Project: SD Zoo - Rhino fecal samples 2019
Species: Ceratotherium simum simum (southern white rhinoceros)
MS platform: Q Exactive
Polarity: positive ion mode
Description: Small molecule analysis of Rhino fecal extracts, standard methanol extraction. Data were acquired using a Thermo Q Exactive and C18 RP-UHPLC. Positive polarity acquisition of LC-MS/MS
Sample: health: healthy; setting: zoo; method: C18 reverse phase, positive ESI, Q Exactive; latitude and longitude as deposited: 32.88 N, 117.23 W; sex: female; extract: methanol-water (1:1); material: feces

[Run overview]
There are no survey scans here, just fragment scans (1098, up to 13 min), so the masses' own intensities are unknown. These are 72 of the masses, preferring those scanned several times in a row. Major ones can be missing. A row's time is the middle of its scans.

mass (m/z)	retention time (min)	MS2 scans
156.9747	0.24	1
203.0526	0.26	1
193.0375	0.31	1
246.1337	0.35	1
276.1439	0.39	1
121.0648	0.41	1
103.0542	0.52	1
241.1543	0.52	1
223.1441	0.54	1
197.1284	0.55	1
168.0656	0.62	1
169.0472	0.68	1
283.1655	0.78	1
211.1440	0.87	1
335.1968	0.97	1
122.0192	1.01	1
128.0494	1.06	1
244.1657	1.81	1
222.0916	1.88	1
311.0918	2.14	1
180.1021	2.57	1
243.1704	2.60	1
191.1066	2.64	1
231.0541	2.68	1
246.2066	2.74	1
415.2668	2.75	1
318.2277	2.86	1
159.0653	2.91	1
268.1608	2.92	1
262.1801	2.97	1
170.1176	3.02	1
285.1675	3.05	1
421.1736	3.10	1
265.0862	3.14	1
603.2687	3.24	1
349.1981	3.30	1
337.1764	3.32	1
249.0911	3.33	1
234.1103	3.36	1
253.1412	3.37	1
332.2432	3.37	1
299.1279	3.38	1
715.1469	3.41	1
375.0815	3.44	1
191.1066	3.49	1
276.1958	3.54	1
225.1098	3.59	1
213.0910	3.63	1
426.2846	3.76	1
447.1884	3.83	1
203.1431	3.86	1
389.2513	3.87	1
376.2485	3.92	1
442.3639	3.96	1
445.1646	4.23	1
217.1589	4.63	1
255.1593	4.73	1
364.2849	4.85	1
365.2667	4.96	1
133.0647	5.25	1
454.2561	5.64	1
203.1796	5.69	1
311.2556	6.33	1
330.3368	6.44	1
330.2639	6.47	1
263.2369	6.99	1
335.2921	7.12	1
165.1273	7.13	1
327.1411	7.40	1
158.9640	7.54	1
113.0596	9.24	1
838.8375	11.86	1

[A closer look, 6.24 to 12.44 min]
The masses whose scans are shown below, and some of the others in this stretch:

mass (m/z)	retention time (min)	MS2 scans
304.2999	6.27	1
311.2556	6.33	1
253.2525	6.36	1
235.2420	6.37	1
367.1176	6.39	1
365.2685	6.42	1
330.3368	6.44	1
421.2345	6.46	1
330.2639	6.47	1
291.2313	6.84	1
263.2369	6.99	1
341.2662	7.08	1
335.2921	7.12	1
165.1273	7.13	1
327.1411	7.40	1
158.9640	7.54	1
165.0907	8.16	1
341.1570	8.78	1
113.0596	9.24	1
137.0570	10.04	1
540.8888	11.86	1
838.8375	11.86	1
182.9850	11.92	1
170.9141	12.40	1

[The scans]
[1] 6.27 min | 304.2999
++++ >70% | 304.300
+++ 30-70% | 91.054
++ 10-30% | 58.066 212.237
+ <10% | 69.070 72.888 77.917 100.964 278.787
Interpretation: [M]+ of C21H38N: Benzododecinium, CCCCCCCCCCCC[N+](C)(C)Cc1ccccc1, or an isomer much like it. Estimated probability 0.95. Likely class: Benzene and substituted derivatives.
Annotated peaks:
- 58.066 C3H8N+
- 69.070 C5H9+
- 91.054 C7H7+
- 212.237 C14H30N+ (loss of C7H8)
- 304.300 C21H38N+ (precursor)

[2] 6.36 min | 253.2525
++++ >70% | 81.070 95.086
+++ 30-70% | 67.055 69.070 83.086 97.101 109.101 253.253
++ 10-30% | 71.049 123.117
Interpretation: The ion is C17H33O+. Estimated probability 1.00.
Annotated peaks:
- 67.055 C5H7+
- 69.070 C5H9+
- 71.049 C4H7O+
- 81.070 C6H9+
- 83.086 C6H11+
- 95.086 C7H11+
- 97.101 C7H13+
- 109.101 C8H13+
- 123.117 C9H15+
- 253.253 C17H33O+ (precursor)

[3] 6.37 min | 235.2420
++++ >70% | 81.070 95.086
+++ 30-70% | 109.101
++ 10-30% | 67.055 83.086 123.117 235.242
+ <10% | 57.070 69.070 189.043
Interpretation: The ion is C17H31+. Estimated probability 1.00.
Structure candidates, most likely first:
- heptadeca-8,10-dien-7-ol, CCCCCCC=CC=CC(O)CCCCCC as [M+H-H2O]+: 0.07
- heptadeca-9,11-dien-8-ol, CCCCCC=CC=CC(O)CCCCCCC as [M+H-H2O]+: 0.07
- heptadeca-7,9-dien-6-ol, CCCCCCCC=CC=CC(O)CCCCC as [M+H-H2O]+: 0.07
- 3Z,6Z,9Z-Heptadecatriene, CCC=CCC=CCC=CCCCCCCC as [M+H]+: 0.07
- none of these: 0.72
Annotated peaks:
- 57.070 C4H9+
- 67.055 C5H7+
- 69.070 C5H9+
- 81.070 C6H9+
- 83.086 C6H11+
- 95.086 C7H11+
- 109.101 C8H13+
- 123.117 C9H15+
- 235.242 C17H31+ (precursor)

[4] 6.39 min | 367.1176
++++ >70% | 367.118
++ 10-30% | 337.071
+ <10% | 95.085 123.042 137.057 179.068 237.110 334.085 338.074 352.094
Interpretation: Ion C21H19O6+, likely [M+H]+ of C21H18O6; structure open. Estimated probability 0.98.
Structure candidates for C21H18O6 [M+H]+, most likely first:
- COc1c(-c2ccc(O)cc2)oc2cc3c(c(O)c2c1=O)C=CC(C)(C)O3: 0.16
- COc1c(-c2ccc(O)cc2)oc2c3c(cc(O)c2c1=O)OC(C)(C)C=C3 (in silico): 0.14
- COc1c2c(c3oc(Oc4ccccc4)cc(=O)c3c1O)C=CC(C)(C)O2: 0.04
- none of these: 0.66
Annotated peaks:
- 95.085 C7H11+
- 334.085 C20H14O5+•
- 337.071 C19H13O6+ (loss of C2H6)
- 352.094 C20H16O6+•
- 367.118 C21H19O6+ (precursor)

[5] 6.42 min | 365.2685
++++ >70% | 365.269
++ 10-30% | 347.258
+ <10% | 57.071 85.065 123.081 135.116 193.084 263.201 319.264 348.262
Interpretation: Ion C22H37O4+, likely [M+H]+ of C22H36O4; structure open. Estimated probability 0.95.
Annotated peaks:
- 57.071 C4H9+
- 85.065 C5H9O+
- 123.081 C8H11O+
- 135.116 C10H15+
- 263.201 C17H27O2+
- 319.264 C21H35O2+ (loss of CH2O2)
- 347.258 C22H35O3+ (loss of H2O)
- 365.269 C22H37O4+ (precursor)

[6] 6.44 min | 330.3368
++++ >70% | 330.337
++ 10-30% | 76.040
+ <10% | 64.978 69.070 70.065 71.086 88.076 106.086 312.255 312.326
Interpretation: The ion is C20H44NO2+. Estimated probability 1.00.
Annotated peaks:
- 69.070 C5H9+
- 71.086 C5H11+
- 312.326 C20H42NO+ (loss of H2O)
- 330.337 C20H44NO2+ (precursor)

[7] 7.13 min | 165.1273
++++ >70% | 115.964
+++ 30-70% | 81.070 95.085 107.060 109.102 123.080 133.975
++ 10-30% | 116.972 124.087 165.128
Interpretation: Tentative composition C11H17O+.

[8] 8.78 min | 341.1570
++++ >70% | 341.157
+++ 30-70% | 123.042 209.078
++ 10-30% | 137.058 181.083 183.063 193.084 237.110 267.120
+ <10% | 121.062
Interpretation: Tentative composition C15H26NaO7+. Estimated probability 0.80.
Annotated peaks:
- 121.062 C6H10NaO+
- 123.042 C5H8NaO2+
- 137.058 C6H10NaO2+
- 181.083 C8H14NaO3+
- 183.063 C7H12NaO4+
- 193.084 C9H14NaO3+
- 209.078 C9H14NaO4+
- 237.110 C11H18NaO4+
- 267.120 C12H20NaO5+ (loss of C3H6O2)
- 341.157 C15H26NaO7+ (precursor)

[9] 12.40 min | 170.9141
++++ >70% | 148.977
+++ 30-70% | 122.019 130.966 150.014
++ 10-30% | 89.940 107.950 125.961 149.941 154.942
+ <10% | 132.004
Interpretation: Reads as inorganic or metal-containing ion. Estimated probability 0.65.

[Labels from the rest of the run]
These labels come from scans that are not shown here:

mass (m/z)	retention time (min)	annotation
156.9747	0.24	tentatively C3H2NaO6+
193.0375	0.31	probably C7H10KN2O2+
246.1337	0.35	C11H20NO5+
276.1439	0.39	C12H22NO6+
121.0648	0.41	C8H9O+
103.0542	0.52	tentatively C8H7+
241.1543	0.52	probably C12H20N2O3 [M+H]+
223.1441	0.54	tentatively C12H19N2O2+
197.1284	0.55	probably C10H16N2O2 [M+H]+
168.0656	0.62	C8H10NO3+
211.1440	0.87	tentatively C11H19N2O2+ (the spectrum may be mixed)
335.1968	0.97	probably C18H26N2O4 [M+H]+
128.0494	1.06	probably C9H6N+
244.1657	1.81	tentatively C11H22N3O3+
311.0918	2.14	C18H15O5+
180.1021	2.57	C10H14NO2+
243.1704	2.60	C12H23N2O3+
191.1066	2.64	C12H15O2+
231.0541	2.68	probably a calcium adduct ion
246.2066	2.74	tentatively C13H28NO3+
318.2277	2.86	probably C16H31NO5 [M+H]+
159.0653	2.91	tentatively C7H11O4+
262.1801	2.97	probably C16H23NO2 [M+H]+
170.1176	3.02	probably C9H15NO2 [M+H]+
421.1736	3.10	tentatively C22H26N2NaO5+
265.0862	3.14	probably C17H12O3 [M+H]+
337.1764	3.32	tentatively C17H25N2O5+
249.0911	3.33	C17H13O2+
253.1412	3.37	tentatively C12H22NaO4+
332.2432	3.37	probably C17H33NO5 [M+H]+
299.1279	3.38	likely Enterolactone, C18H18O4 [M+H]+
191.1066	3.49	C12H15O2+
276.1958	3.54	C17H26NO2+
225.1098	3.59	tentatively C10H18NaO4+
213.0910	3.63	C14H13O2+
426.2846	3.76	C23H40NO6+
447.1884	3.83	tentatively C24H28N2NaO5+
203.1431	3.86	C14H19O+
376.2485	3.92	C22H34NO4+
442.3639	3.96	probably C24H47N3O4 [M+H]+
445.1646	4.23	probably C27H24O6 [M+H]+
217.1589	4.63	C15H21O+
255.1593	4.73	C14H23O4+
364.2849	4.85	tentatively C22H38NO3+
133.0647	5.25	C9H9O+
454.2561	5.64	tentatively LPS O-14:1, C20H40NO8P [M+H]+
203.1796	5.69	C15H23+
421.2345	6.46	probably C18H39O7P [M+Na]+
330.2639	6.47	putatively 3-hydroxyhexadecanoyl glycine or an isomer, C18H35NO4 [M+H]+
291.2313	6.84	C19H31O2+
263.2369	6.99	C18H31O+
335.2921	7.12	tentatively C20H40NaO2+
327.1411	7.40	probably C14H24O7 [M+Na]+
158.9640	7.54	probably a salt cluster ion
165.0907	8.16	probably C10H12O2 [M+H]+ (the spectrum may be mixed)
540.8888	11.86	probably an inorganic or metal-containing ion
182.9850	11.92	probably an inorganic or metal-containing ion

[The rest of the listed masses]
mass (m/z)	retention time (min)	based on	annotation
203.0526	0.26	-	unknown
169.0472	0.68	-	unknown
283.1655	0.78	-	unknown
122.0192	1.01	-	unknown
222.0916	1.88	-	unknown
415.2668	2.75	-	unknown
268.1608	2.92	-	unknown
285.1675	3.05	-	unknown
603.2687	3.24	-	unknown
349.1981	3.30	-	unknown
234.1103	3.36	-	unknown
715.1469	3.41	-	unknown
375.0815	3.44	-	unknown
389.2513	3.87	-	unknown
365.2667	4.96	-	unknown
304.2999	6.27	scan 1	Benzododecinium or an isomer, C21H38N [M]+, usually a lab contaminant
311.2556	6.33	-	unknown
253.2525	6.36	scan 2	C17H33O+
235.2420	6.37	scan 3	C17H31+
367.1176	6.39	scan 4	probably C21H18O6 [M+H]+
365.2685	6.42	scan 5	probably C22H36O4 [M+H]+
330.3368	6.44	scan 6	C20H44NO2+
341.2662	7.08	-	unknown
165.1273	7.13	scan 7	tentatively C11H17O+
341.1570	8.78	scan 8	tentatively C15H26NaO7+
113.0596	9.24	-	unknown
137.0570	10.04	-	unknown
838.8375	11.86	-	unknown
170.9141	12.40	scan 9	probably an inorganic or metal-containing ion